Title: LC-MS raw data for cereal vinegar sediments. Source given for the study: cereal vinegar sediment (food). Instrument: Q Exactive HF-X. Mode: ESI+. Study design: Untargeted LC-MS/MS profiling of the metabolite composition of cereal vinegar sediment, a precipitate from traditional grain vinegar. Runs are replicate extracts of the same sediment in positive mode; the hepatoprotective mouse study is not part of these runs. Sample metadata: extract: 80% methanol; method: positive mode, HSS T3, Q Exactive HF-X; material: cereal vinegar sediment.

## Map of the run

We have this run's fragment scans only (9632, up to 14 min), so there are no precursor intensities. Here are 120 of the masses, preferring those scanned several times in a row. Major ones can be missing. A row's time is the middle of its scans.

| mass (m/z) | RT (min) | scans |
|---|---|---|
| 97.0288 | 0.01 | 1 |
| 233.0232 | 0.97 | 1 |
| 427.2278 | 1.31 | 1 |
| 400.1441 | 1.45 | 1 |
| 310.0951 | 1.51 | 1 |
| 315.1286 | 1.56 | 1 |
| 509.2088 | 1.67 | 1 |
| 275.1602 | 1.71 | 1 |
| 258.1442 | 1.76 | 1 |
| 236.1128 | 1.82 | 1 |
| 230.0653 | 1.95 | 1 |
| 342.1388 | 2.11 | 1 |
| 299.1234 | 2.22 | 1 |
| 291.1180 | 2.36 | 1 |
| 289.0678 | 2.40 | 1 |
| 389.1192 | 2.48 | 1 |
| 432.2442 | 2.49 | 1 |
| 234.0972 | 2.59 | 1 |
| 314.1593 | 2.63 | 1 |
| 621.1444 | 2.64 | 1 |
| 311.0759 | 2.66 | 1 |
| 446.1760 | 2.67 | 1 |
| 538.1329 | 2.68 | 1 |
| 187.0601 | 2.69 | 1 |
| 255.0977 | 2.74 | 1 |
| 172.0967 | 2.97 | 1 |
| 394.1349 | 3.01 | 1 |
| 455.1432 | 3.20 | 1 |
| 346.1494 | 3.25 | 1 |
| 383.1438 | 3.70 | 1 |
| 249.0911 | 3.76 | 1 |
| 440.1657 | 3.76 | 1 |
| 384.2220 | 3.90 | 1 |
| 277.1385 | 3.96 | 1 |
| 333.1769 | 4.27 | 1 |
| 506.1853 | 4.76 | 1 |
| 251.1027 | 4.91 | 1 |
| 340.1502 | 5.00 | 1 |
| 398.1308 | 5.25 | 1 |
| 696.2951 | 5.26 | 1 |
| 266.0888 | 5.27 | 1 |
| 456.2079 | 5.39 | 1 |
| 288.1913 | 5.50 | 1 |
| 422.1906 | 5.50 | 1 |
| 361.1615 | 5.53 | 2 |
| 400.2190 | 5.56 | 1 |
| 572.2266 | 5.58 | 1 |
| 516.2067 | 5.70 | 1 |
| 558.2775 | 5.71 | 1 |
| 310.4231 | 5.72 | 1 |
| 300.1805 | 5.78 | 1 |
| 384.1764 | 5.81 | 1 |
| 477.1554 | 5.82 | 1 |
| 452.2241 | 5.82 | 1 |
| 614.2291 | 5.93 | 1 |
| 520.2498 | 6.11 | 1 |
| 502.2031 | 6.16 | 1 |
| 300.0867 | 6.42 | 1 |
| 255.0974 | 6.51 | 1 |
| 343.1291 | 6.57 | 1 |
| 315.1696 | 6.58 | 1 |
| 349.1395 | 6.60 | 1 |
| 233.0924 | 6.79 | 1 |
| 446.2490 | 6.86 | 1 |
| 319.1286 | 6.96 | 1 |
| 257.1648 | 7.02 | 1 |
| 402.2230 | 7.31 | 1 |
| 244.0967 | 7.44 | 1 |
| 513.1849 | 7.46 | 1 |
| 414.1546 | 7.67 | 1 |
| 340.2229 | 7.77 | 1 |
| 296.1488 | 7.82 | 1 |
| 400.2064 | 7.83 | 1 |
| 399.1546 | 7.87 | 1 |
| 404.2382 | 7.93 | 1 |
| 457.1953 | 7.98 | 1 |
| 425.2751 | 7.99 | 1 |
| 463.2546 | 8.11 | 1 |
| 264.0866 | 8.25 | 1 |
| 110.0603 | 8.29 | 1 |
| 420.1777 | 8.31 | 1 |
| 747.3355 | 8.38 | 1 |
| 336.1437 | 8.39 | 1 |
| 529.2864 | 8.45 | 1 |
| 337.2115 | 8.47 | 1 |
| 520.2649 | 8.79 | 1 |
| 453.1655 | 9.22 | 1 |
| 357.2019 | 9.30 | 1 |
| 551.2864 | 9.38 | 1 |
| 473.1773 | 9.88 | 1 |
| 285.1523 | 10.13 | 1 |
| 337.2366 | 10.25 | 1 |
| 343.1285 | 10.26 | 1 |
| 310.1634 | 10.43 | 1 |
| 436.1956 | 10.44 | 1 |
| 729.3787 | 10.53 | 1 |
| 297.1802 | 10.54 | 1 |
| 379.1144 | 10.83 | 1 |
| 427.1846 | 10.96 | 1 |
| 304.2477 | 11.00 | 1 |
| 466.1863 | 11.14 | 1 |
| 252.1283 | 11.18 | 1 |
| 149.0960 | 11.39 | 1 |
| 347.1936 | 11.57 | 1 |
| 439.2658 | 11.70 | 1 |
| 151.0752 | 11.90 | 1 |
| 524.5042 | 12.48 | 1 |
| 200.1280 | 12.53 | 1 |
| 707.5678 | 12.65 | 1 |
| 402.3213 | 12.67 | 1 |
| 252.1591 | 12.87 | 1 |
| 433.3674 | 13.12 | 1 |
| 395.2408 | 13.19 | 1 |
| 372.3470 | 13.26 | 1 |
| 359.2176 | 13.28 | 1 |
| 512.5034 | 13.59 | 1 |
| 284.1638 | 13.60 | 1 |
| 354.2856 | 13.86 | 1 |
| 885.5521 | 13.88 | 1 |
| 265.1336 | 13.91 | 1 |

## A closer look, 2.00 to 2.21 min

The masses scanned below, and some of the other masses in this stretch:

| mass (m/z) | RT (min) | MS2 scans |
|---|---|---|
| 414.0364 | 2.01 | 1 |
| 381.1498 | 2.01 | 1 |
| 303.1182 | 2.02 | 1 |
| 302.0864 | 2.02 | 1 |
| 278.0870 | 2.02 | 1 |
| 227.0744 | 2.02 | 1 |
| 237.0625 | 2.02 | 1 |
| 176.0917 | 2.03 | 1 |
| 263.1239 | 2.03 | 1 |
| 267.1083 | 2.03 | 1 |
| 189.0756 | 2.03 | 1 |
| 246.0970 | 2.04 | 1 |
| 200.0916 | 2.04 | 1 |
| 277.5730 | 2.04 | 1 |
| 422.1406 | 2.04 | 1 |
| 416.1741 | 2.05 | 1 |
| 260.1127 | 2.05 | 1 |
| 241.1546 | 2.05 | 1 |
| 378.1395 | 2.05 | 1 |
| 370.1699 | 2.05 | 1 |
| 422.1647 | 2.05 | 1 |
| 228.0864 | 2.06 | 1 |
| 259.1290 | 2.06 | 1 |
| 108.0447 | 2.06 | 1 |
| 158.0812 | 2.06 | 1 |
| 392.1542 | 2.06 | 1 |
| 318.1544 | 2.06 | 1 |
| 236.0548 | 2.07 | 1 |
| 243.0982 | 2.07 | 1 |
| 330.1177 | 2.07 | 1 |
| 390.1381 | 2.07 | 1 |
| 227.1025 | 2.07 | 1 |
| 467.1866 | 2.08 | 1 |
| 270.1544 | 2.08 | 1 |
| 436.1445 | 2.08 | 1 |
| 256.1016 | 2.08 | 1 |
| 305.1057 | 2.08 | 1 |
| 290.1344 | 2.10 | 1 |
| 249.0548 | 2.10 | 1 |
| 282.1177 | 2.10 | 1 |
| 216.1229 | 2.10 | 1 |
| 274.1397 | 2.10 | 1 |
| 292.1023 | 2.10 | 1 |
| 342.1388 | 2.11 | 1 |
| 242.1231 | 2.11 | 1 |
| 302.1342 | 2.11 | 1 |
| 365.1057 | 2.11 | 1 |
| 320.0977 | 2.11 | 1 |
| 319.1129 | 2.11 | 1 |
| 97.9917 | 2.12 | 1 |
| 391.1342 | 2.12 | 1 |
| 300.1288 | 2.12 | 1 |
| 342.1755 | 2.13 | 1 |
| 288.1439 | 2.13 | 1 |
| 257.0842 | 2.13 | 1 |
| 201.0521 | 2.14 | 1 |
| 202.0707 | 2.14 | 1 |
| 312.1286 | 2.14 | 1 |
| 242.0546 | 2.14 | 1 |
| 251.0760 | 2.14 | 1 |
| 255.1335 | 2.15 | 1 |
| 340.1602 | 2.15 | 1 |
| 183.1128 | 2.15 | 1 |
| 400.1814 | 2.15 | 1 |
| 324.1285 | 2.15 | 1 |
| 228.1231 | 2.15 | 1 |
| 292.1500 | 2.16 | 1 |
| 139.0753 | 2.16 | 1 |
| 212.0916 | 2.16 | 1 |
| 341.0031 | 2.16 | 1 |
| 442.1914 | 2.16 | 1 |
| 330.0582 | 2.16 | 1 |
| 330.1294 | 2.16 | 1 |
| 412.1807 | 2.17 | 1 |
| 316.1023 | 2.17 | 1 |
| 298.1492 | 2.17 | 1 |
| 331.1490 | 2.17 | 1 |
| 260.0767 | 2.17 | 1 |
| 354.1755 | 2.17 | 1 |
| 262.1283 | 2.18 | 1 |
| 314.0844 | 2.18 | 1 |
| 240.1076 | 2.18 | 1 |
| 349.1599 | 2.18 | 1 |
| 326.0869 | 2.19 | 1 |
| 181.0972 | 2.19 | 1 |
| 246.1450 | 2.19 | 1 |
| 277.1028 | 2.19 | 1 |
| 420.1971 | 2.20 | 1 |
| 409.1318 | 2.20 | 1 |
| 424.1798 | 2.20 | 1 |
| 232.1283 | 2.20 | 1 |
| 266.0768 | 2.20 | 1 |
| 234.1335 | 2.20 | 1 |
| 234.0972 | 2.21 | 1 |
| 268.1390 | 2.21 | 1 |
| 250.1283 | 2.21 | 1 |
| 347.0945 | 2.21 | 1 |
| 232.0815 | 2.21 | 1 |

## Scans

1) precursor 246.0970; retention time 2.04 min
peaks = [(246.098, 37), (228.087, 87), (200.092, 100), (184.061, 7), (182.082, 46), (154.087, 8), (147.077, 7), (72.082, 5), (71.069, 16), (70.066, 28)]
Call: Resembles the [M+H]+ spectrum of a known compound (O=C(O)C1CCCN1CC(O)C(O)C(O)CO, m/z 250.1285); the precursor differs by -H4. Formula C10H15NO6, [M+H]+. The scaffold is a hypothesis.
Peak assignments:
246.098 C10H16NO6+ precursor
228.087 C10H14NO5+ (loss of H2O)
200.092 C9H14NO4+ (loss of CH2O2)
182.082 C9H12NO3+ (loss of CH2O2 + H2O)
70.066 C4H8N+ (loss of C6H8O6)

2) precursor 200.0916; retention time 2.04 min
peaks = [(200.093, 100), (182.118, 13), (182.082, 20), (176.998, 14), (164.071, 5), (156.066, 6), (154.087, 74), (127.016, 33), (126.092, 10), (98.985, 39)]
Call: Ion formula C9H14NO4+; adduct and structure open.
Peak assignments:
200.093 C9H14NO4+ precursor
182.082 C9H12NO3+ (loss of H2O)
164.071 C9H10NO2+ (loss of 2 H2O)
156.066 C7H10NO3+ (loss of C2H4O)
154.087 C8H12NO2+ (loss of CH2O2)
126.092 C7H12NO+ (loss of C2H2O3)

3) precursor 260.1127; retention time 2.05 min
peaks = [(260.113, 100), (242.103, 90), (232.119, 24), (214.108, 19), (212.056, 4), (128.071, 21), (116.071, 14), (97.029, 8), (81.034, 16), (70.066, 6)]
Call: Ion formula C11H18NO6+; adduct and structure open.
Peak assignments:
260.113 C11H18NO6+ precursor
242.103 C11H16NO5+ (loss of H2O)
232.119 C10H18NO5+ (loss of CO)
214.108 C10H16NO4+ (loss of CH2O2)
212.056 C9H10NO5+
128.071 C6H10NO2+ (loss of C5H8O4)
116.071 C5H10NO2+ (loss of C6H8O4)
97.029 C5H5O2+ (loss of C6H13NO4)
81.034 C5H5O+ (loss of C6H13NO5)
70.066 C4H8N+ (loss of C7H10O6)

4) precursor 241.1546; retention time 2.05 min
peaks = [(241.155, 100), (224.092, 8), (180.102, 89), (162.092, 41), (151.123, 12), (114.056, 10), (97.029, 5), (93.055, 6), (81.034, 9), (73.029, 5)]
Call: Ion formula C12H21N2O3+; adduct and structure open.
Peak assignments:
241.155 C12H21N2O3+ precursor
180.102 C10H14NO2+ (loss of C2H7NO)
162.092 C10H12NO+
151.123 C9H15N2+ (loss of C3H6O3)
114.056 C5H8NO2+ (loss of C7H13NO)
97.029 C5H5O2+ (loss of C7H16N2O)
93.055 C3H9O3+ (loss of C9H12N2)
81.034 C5H5O+ (loss of C7H16N2O2)
73.029 C3H5O2+ (loss of C9H16N2O)

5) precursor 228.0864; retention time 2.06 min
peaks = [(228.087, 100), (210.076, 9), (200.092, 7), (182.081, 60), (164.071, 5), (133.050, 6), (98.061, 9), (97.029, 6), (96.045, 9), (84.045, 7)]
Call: Ion formula C10H14NO5+; adduct and structure open.
Peak assignments:
228.087 C10H14NO5+ precursor
200.092 C9H14NO4+ (loss of CO)
182.081 C9H12NO3+ (loss of CH2O2)
164.071 C9H10NO2+ (loss of CH2O2 + H2O)
133.050 C5H9O4+ (loss of C5H5NO)
98.061 C5H8NO+ (loss of C5H6O4)
97.029 C5H5O2+ (loss of C5H9NO3)
96.045 C5H6NO+ (loss of C5H8O4)
84.045 C4H6NO+ (loss of C6H8O4)

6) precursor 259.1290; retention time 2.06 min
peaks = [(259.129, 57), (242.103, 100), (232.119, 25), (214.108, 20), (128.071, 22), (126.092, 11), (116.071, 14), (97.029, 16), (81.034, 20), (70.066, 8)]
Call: Ion formula C11H19N2O5+; adduct and structure open.
Peak assignments:
259.129 C11H19N2O5+ precursor
242.103 C11H16NO5+ (loss of NH3)
232.119 C10H18NO5+ (loss of HCN)
214.108 C10H16NO4+ (loss of CH3NO)
128.071 C6H10NO2+ (loss of C5H9NO3)
126.092 C7H12NO+ (loss of C4H7NO4)
116.071 C5H10NO2+ (loss of C6H9NO3)
97.029 C5H5O2+ (loss of C6H14N2O3)
81.034 C5H5O+ (loss of C6H14N2O4)
70.066 C4H8N+ (loss of C7H11NO5)

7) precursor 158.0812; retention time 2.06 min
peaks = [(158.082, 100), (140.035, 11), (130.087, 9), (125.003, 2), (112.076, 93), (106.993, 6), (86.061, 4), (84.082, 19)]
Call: Ion formula C7H12NO3+; adduct and structure open.
Peak assignments:
158.082 C7H12NO3+ precursor
130.087 C6H12NO2+ (loss of CO)
112.076 C6H10NO+ (loss of CH2O2)
86.061 C4H8NO+ (loss of C3H4O2)
84.082 C5H10N+ (loss of C2H2O3)

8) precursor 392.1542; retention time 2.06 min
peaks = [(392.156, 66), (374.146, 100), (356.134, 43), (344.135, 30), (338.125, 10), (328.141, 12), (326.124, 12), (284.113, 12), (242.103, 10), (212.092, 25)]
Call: Tentative composition C16H26NO10+. Another ion of the same compound would help confirm this.
Peak assignments:
392.156 C16H26NO10+ precursor
374.146 C16H24NO9+ (loss of H2O)
356.134 C16H22NO8+ (loss of 2 H2O)
344.135 C15H22NO8+ (loss of CH4O2)
338.125 C16H20NO7+ (loss of 3 H2O)
328.141 C15H22NO7+ (loss of CH2O2 + H2O)
326.124 C15H20NO7+
284.113 C13H18NO6+ (loss of C3H8O4)
242.103 C11H16NO5+ (loss of C5H10O5)
212.092 C10H14NO4+ (loss of C6H12O6)

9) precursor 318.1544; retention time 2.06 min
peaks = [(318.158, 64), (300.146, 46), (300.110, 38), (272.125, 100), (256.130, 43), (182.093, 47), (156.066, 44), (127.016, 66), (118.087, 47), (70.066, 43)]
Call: Mass differences fit H2O to 300.146. Small ions: 156.066 C7H10NO3+, 118.087 C5H12NO2+, 70.066 C4H8N+.

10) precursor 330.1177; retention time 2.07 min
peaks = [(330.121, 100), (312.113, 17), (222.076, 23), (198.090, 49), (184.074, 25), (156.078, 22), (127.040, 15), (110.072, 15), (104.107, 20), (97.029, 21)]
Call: Mass differences fit C8H13NO5 to 127.040. Formula candidates: C14H20NO8+, score 0.62. If C14H20NO8+: fragments: 222.076 C11H12NO4+, 127.040 C6H7O3+, 104.107 C5H14NO+, 97.029 C5H5O2+.

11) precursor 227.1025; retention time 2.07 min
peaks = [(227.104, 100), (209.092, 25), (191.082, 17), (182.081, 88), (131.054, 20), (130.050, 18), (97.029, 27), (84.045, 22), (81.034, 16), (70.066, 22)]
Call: Ion formula C10H15N2O4+; adduct and structure open.
Peak assignments:
227.104 C10H15N2O4+ precursor
209.092 C10H13N2O3+ (loss of H2O)
191.082 C10H11N2O2+ (loss of 2 H2O)
182.081 C9H12NO3+ (loss of CH3NO)
130.050 C5H8NO3+ (loss of C5H7NO)
97.029 C5H5O2+ (loss of C5H10N2O2)
84.045 C4H6NO+ (loss of C6H9NO3)
81.034 C5H5O+ (loss of C5H10N2O3)
70.066 C4H8N+ (loss of C6H7NO4)

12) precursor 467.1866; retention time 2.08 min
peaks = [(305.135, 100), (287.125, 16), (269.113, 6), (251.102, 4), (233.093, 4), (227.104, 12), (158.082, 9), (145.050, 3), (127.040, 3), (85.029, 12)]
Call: Ion formula C18H31N2O12+; adduct and structure open.
Peak assignments:
305.135 C12H21N2O7+ (loss of C6H10O5)
287.125 C12H19N2O6+ (loss of C6H12O6)
227.104 C10H15N2O4+
158.082 C7H12NO3+
85.029 C4H5O2+

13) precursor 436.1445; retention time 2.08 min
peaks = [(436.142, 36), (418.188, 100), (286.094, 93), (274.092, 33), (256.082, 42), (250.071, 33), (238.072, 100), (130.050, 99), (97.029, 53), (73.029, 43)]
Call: Ion formula C17H26NO12+; adduct and structure open.
Peak assignments:
436.142 C17H26NO12+ precursor
286.094 C12H16NO7+ (loss of C5H10O5)
256.082 C11H14NO6+ (loss of C6H12O6)
238.072 C11H12NO5+ (loss of C6H14O7)
130.050 C5H8NO3+
97.029 C5H5O2+
73.029 C3H5O2+

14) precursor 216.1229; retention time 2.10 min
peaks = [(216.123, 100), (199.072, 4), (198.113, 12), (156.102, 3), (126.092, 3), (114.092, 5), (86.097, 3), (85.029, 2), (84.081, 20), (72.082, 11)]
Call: Ion formula C10H18NO4+; adduct and structure open.
Peak assignments:
216.123 C10H18NO4+ precursor
198.113 C10H16NO3+ (loss of H2O)
156.102 C8H14NO2+ (loss of C2H4O2)
126.092 C7H12NO+ (loss of C3H6O3)
114.092 C6H12NO+ (loss of C4H6O3)
86.097 C5H12N+ (loss of C5H6O4)
85.029 C4H5O2+ (loss of C6H13NO2)
84.081 C5H10N+ (loss of C5H8O4)
72.082 C4H10N+ (loss of C6H8O4)

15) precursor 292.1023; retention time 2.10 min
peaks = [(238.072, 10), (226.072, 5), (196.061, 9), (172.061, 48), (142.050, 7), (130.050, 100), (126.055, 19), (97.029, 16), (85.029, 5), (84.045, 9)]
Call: Ion formula C11H18NO8+; adduct and structure open.
Peak assignments:
238.072 C11H12NO5+ (loss of 3 H2O)
226.072 C10H12NO5+
196.061 C9H10NO4+
172.061 C7H10NO4+ (loss of C4H8O4)
142.050 C6H8NO3+ (loss of C5H10O5)
130.050 C5H8NO3+ (loss of C6H10O5)
126.055 C6H8NO2+ (loss of C5H10O6)
97.029 C5H5O2+ (loss of C6H13NO6)
85.029 C4H5O2+
84.045 C4H6NO+

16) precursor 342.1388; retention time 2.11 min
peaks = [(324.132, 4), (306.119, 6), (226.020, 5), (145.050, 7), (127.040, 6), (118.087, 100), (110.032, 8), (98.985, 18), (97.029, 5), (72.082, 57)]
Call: Ion formula C12H24NO10+; adduct and structure open.
Peak assignments:
306.119 C12H20NO8+ (loss of 2 H2O)
226.020 C5H8NO9+ (loss of C7H16O)
145.050 C6H9O4+ (loss of C6H15NO6)
127.040 C6H7O3+
118.087 C5H12NO2+
97.029 C5H5O2+
72.082 C4H10N+

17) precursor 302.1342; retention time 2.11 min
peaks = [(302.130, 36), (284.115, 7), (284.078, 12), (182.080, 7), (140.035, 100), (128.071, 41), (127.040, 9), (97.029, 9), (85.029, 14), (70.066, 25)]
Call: Ion formula C12H20N3O6+; adduct and structure open.
Peak assignments:
140.035 C6H6NO3+ (loss of C6H14N2O3)
128.071 C6H10NO2+ (loss of C6H10N2O4)
127.040 C6H7O3+ (loss of C6H13N3O3)
97.029 C5H5O2+
85.029 C4H5O2+
70.066 C4H8N+

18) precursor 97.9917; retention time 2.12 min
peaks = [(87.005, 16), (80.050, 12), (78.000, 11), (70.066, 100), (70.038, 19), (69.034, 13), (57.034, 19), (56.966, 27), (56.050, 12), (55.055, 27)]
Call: No annotation.

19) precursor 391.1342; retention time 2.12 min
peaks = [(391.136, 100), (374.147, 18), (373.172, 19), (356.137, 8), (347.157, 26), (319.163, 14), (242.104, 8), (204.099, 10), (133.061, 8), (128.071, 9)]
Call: Small ions: 128.071 C6H10NO2+.

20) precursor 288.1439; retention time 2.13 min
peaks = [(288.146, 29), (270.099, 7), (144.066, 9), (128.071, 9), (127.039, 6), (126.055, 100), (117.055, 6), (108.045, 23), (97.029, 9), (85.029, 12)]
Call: Ion formula C13H22NO6+; adduct and structure open.
Peak assignments:
288.146 C13H22NO6+ precursor
144.066 C6H10NO3+ (loss of C7H12O3)
128.071 C6H10NO2+ (loss of C7H12O4)
127.039 C6H7O3+ (loss of C7H15NO3)
126.055 C6H8NO2+ (loss of C7H14O4)
117.055 C5H9O3+ (loss of C8H13NO3)
108.045 C6H6NO+ (loss of C7H16O5)
97.029 C5H5O2+ (loss of C8H17NO4)
85.029 C4H5O2+

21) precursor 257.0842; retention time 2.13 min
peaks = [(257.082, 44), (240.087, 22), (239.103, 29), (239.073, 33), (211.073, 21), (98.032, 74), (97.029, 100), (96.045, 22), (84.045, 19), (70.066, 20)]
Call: Small ions: 97.029 C5H5O2+.

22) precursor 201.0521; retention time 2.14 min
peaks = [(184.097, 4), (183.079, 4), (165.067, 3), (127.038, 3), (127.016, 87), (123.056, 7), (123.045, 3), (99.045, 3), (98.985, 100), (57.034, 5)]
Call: Ion C5H14O6P+, likely [M+H]+ of C5H13O6P; structure open.
Possible structures for C5H13O6P [M+H]+ (probability):
2,3-dihydroxypropyl ethyl hydrogen phosphate, CCOP(=O)(O)OCC(O)CO: 39%
1,3-dihydroxypropan-2-yl ethyl hydrogen phosphate, CCOP(=O)(O)OC(CO)CO: 19%
something else: 42%
Peak assignments:
127.016 C2H8O4P+ (loss of C3H6O2)
98.985 H4O4P+ (loss of C5H10O2)
57.034 C3H5O+

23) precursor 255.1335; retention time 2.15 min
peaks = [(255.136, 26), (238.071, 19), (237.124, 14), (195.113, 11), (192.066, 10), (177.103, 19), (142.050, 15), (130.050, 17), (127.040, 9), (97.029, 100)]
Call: Ion formula C12H19N2O4+; adduct and structure open.
Peak assignments:
255.136 C12H19N2O4+ precursor
237.124 C12H17N2O3+ (loss of H2O)
195.113 C10H15N2O2+ (loss of C2H4O2)
192.066 C10H10NO3+
177.103 C10H13N2O+ (loss of C2H6O3)
142.050 C6H8NO3+ (loss of C6H11NO)
130.050 C5H8NO3+ (loss of C7H11NO)
127.040 C6H7O3+ (loss of C6H12N2O)
97.029 C5H5O2+ (loss of C7H14N2O2)

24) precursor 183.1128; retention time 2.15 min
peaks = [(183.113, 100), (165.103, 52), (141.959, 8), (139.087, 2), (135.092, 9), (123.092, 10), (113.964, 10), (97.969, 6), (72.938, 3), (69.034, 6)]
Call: Ion C9H15N2O2+, likely [M+H]+ of C9H14N2O2; structure open.
Peak assignments:
183.113 C9H15N2O2+ precursor
165.103 C9H13N2O+ (loss of H2O)
139.087 C7H11N2O+ (loss of C2H4O)
135.092 C8H11N2+ (loss of CH4O2)
123.092 C7H11N2+ (loss of C2H4O2)
69.034 C4H5O+ (loss of C5H10N2O)

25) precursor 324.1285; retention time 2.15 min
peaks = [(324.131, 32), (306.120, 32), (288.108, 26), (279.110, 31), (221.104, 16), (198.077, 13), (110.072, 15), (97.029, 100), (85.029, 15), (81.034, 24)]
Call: Ion C12H22NO9+, likely [M+H]+ of C12H21NO9; structure open.
Peak assignments:
324.131 C12H22NO9+ precursor
306.120 C12H20NO8+ (loss of H2O)
288.108 C12H18NO7+ (loss of 2 H2O)
279.110 C11H19O8+ (loss of CH3NO)
198.077 C9H12NO4+
97.029 C5H5O2+
85.029 C4H5O2+
81.034 C5H5O+

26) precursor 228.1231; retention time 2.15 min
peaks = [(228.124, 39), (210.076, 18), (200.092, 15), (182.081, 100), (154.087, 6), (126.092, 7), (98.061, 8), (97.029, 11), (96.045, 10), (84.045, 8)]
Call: Ion formula C11H18NO4+; adduct and structure open.
Peak assignments:
228.124 C11H18NO4+ precursor
200.092 C9H14NO4+ (loss of C2H4)
182.081 C9H12NO3+ (loss of C2H6O)
154.087 C8H12NO2+ (loss of C3H6O2)
126.092 C7H12NO+ (loss of C4H6O3)
98.061 C5H8NO+ (loss of C6H10O3)
97.029 C5H5O2+ (loss of C6H13NO2)
96.045 C5H6NO+ (loss of C6H12O3)
84.045 C4H6NO+ (loss of C7H12O3)

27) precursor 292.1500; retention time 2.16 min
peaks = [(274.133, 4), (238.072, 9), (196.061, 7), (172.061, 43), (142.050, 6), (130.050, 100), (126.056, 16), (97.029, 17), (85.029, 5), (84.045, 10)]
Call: Tentative composition C11H22N3O6+. Another ion of the same compound would help confirm this.
Peak assignments:
196.061 C9H10NO4+
172.061 C7H10NO4+ (loss of C4H12N2O2)
142.050 C6H8NO3+ (loss of C5H14N2O3)
130.050 C5H8NO3+ (loss of C6H14N2O3)
126.056 C6H8NO2+ (loss of C5H14N2O4)
97.029 C5H5O2+ (loss of C6H17N3O4)
85.029 C4H5O2+
84.045 C4H6NO+

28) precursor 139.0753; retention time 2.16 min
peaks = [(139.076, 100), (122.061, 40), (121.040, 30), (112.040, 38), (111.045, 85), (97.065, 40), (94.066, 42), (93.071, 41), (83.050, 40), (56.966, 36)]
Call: Ion formula C8H11O2+; adduct and structure open.

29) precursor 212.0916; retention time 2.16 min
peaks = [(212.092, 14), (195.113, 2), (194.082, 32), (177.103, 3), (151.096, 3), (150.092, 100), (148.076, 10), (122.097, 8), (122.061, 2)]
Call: Ion formula C10H14NO4+; adduct and structure open.
Peak assignments:
212.092 C10H14NO4+ precursor
194.082 C10H12NO3+ (loss of H2O)
150.092 C9H12NO+ (loss of CH2O3)
148.076 C9H10NO+ (loss of CH2O2 + H2O)
122.097 C8H12N+ (loss of C2H2O4)

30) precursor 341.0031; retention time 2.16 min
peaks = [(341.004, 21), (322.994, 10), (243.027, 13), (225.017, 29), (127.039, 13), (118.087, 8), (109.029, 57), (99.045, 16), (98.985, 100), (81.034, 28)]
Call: Ion C6H15O12P2+, likely [M+H]+ of C6H14O12P2; structure open. Class: Organooxygen compounds.
Possible structures for C6H14O12P2 [M+H]+ (probability):
1,6-di-O-phosphono-fructose, O=C(COP(=O)(O)O)C(O)C(O)C(O)COP(=O)(O)O: 16%
Fosfructose, O=P(O)(O)OCC1OC(O)(COP(=O)(O)O)C(O)C1O: 14%
1D-Myo-inositol 1,3-bisphosphate, O=P(O)(O)OC1C(O)C(O)C(O)C(OP(=O)(O)O)C1O: 9%
Glucose-1,6-diphosphate, O=P(O)(O)OCC1OC(OP(=O)(O)O)C(O)C(O)C1O: 7%
O=P(O)(O)OCC1OC(O)C(OP(=O)(O)O)C(O)C1O (in silico): 4%
something else: 50%
Peak assignments:
341.004 C6H15O12P2+ precursor
322.994 C6H13O11P2+ (loss of H2O)
243.027 C6H12O8P+ (loss of H3PO4)
127.039 C6H7O3+
109.029 C6H5O2+
99.045 C5H7O2+
98.985 H4O4P+
81.034 C5H5O+

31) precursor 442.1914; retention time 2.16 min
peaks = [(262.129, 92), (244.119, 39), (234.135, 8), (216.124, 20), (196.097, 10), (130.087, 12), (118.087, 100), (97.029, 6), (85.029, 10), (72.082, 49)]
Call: Ion formula C17H32NO12+; adduct and structure open.
Peak assignments:
262.129 C11H20NO6+ (loss of C6H12O6)
244.119 C11H18NO5+ (loss of C6H14O7)
234.135 C10H20NO5+
216.124 C10H18NO4+
196.097 C10H14NO3+
130.087 C6H12NO2+
118.087 C5H12NO2+
97.029 C5H5O2+
85.029 C4H5O2+
72.082 C4H10N+

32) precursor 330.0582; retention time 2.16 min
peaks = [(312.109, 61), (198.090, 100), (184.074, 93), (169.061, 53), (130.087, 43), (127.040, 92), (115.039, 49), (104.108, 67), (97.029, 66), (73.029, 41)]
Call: Small ions: 169.061 C7H9N2O3+, 130.087 C6H12NO2+, 127.040 C6H7O3+, 115.039 C5H7O3+, 104.108 C5H14NO+, 97.029 C5H5O2+, 73.029 C3H5O2+. Formula candidates: C9H17NO10P+, score 0.50.

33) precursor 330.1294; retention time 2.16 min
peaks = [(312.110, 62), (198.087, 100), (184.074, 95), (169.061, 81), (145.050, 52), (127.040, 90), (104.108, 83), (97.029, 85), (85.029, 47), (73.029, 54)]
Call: Small ions: 169.061 C7H9N2O3+, 145.050 C6H9O4+, 127.040 C6H7O3+, 104.108 C5H14NO+, 97.029 C5H5O2+, 85.029 C4H5O2+, 73.029 C3H5O2+.

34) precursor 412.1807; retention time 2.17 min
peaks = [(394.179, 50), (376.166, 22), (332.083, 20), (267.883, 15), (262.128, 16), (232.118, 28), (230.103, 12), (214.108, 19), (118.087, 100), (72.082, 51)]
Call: Ion C16H30NO11+, likely [M+H]+ of C16H29NO11; structure open.
Peak assignments:
232.118 C10H18NO5+ (loss of C6H12O6)
230.103 C10H16NO5+ (loss of C6H14O6)
214.108 C10H16NO4+ (loss of C6H14O7)
118.087 C5H12NO2+
72.082 C4H10N+

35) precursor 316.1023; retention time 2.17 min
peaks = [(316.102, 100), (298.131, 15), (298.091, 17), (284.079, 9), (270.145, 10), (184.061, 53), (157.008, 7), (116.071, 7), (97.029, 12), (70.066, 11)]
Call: Ion C13H18NO8+, likely [M+H]+ of C13H17NO8; structure open.
Peak assignments:
316.102 C13H18NO8+ precursor
284.079 C12H14NO7+ (loss of CH4O)
184.061 C8H10NO4+ (loss of C5H8O4)
116.071 C5H10NO2+
97.029 C5H5O2+
70.066 C4H8N+

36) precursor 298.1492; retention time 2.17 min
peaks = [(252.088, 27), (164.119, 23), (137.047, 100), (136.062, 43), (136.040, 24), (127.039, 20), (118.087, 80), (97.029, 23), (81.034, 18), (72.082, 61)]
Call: Ion formula C11H24NO8+; adduct and structure open. Another ion of the same compound would help confirm this.
Peak assignments:
136.040 C7H6NO2+
127.039 C6H7O3+
118.087 C5H12NO2+ (loss of C6H12O6)
97.029 C5H5O2+
81.034 C5H5O+
72.082 C4H10N+

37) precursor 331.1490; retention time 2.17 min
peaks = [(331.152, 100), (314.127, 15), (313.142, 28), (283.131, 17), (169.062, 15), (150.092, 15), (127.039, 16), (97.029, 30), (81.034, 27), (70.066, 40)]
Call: Small ions: 150.092 C9H12NO+, 127.039 C6H7O3+, 97.029 C5H5O2+, 81.034 C5H5O+.

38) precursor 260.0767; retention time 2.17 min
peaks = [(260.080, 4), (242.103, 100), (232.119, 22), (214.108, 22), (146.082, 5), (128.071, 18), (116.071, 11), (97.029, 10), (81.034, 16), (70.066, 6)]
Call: Tentative composition C10H14NO7+. Another ion of the same compound would help confirm this.

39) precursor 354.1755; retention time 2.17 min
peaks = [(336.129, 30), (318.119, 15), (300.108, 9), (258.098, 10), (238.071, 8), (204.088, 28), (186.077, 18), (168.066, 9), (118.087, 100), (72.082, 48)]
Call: Tentative composition C14H28NO9+.
Peak assignments:
258.098 C11H16NO6+
238.071 C11H12NO5+
204.088 C8H14NO5+ (loss of C6H14O4)
186.077 C8H12NO4+
168.066 C8H10NO3+
118.087 C5H12NO2+
72.082 C4H10N+

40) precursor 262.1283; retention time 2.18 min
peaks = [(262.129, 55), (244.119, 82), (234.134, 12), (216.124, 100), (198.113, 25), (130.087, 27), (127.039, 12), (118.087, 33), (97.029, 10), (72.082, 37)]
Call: Ion formula C11H20NO6+; adduct and structure open. Class: Carboxylic acids and derivatives.
Peak assignments:
262.129 C11H20NO6+ precursor
244.119 C11H18NO5+ (loss of H2O)
234.134 C10H20NO5+ (loss of CO)
216.124 C10H18NO4+ (loss of CH2O2)
198.113 C10H16NO3+ (loss of CH2O2 + H2O)
130.087 C6H12NO2+ (loss of C5H8O4)
127.039 C6H7O3+ (loss of C5H13NO3)
118.087 C5H12NO2+ (loss of C6H8O4)
97.029 C5H5O2+ (loss of C6H15NO4)
72.082 C4H10N+ (loss of C7H10O6)

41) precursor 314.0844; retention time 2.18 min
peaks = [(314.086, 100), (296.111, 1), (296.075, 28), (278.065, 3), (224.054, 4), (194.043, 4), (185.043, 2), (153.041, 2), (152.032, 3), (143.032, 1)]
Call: Ion formula C11H17NNaO8+; adduct and structure open.
Peak assignments:
314.086 C11H17NNaO8+ precursor
296.075 C11H15NNaO7+ (loss of H2O)
224.054 C8H11NNaO5+ (loss of C3H6O3)
194.043 C7H9NNaO4+ (loss of C4H8O4)
185.043 C6H10NaO5+ (loss of C5H7NO3)
152.032 C5H7NNaO3+ (loss of C6H10O5)
143.032 C4H8NaO4+ (loss of C7H9NO4)

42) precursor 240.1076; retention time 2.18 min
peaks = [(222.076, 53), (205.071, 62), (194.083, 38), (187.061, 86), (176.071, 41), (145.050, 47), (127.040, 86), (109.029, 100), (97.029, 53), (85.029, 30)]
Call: Ion formula C8H18NO7+; adduct and structure open.
Peak assignments:
205.071 C8H13O6+ (loss of H2O + NH3)
187.061 C8H11O5+ (loss of 2 H2O + NH3)
145.050 C6H9O4+
127.040 C6H7O3+
109.029 C6H5O2+
97.029 C5H5O2+
85.029 C4H5O2+

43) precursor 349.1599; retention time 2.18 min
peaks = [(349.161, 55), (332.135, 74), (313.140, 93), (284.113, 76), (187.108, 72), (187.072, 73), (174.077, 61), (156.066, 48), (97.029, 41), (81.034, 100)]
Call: Mass differences fit NH3 to 332.135, 2 H2O to 313.140, C6H10O5 to 187.108. Small ions: 174.077 C7H12NO4+, 156.066 C7H10NO3+, 97.029 C5H5O2+, 81.034 C5H5O+.

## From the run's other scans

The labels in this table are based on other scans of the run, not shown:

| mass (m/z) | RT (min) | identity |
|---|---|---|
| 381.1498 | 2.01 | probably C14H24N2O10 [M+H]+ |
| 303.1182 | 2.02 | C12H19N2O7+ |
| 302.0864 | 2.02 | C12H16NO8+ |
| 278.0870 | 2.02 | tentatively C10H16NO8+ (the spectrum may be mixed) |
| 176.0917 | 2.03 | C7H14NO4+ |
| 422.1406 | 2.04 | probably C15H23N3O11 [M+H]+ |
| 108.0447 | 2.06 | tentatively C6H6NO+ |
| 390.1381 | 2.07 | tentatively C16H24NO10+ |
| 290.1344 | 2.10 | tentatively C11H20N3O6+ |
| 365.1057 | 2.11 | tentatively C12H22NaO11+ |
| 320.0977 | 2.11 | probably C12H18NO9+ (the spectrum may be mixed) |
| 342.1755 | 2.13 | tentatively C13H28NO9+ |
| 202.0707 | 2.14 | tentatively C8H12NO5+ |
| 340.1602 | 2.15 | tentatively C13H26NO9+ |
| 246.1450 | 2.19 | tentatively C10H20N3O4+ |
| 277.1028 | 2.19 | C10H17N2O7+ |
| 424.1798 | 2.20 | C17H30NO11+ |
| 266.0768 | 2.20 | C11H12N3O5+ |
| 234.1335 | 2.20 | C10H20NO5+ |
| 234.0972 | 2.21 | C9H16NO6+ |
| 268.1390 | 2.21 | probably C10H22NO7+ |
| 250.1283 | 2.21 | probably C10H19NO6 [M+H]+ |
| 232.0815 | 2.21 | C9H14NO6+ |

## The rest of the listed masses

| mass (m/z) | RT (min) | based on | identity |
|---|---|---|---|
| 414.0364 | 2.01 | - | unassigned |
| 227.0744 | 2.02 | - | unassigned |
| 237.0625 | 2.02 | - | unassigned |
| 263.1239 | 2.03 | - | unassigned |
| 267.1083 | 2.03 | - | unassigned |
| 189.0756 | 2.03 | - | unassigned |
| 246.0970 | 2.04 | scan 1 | probably C10H15NO6 [M+H]+ |
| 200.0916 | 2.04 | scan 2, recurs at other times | C9H14NO4+ (perhaps background, or a peak's tail) |
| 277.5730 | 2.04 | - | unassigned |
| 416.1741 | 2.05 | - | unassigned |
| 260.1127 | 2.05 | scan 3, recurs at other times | C11H18NO6+ (perhaps background, or a peak's tail) |
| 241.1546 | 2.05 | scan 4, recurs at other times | C12H21N2O3+ (perhaps background, or a peak's tail) |
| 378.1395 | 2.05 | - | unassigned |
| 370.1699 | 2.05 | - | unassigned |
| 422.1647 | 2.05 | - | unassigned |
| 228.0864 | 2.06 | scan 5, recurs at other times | C10H14NO5+ (perhaps background, or a peak's tail) |
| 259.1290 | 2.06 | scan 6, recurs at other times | C11H19N2O5+ (perhaps background, or a peak's tail) |
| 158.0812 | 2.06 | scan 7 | C7H12NO3+ |
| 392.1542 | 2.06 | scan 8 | tentatively C16H26NO10+ |
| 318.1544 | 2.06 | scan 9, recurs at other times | unassigned (perhaps background, or a peak's tail) |
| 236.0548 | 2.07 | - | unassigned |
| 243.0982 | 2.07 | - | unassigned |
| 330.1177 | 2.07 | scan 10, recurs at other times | unassigned (perhaps background, or a peak's tail) |
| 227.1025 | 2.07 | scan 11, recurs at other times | C10H15N2O4+ (perhaps background, or a peak's tail) |
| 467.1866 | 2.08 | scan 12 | C18H31N2O12+ |
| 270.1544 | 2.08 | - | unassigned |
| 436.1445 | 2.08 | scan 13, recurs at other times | C17H26NO12+ (perhaps background, or a peak's tail) |
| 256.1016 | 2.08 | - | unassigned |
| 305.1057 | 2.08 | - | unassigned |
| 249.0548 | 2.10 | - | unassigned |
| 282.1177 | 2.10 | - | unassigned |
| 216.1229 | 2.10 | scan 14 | C10H18NO4+ |
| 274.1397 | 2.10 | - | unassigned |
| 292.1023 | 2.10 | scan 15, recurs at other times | C11H18NO8+ (perhaps background, or a peak's tail) |
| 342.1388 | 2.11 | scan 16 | C12H24NO10+ |
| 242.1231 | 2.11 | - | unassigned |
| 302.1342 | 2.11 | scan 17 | C12H20N3O6+ |
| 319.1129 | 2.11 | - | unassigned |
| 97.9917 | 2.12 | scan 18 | unassigned |
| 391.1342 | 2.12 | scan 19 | unassigned |
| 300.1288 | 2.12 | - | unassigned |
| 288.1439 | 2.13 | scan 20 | C13H22NO6+ |
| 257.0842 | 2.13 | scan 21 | unassigned |
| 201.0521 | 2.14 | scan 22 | probably C5H13O6P [M+H]+ |
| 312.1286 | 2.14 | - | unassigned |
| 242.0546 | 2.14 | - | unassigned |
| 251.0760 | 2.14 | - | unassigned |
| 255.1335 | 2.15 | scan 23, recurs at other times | C12H19N2O4+ (perhaps background, or a peak's tail) |
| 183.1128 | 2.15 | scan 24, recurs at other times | probably C9H14N2O2 [M+H]+ (perhaps background, or a peak's tail) |
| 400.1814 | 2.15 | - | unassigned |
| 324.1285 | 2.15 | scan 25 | probably C12H21NO9 [M+H]+ |
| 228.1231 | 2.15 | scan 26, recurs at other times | C11H18NO4+ (perhaps background, or a peak's tail) |
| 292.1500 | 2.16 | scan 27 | tentatively C11H22N3O6+ |
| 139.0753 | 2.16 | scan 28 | probably C8H11O2+ |
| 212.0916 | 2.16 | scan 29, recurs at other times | C10H14NO4+ (perhaps background, or a peak's tail) |
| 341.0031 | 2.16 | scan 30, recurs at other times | probably C6H14O12P2 [M+H]+ (perhaps background, or a peak's tail) |
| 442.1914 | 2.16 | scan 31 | C17H32NO12+ |
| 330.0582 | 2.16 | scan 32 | unassigned |
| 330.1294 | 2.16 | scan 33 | unassigned |
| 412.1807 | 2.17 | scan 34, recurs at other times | probably C16H29NO11 [M+H]+ (perhaps background, or a peak's tail) |
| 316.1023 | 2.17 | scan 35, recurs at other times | probably C13H17NO8 [M+H]+ (perhaps background, or a peak's tail) |
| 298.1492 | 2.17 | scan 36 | probably C11H24NO8+ |
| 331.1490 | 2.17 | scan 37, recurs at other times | unassigned (perhaps background, or a peak's tail) |
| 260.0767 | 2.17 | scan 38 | tentatively C10H14NO7+ |
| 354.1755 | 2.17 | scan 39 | tentatively C14H28NO9+ |
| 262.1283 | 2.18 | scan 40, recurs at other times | C11H20NO6+ (perhaps background, or a peak's tail) |
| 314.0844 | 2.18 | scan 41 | C11H17NNaO8+ |
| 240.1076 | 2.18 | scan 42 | C8H18NO7+ |
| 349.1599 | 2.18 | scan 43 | unassigned |
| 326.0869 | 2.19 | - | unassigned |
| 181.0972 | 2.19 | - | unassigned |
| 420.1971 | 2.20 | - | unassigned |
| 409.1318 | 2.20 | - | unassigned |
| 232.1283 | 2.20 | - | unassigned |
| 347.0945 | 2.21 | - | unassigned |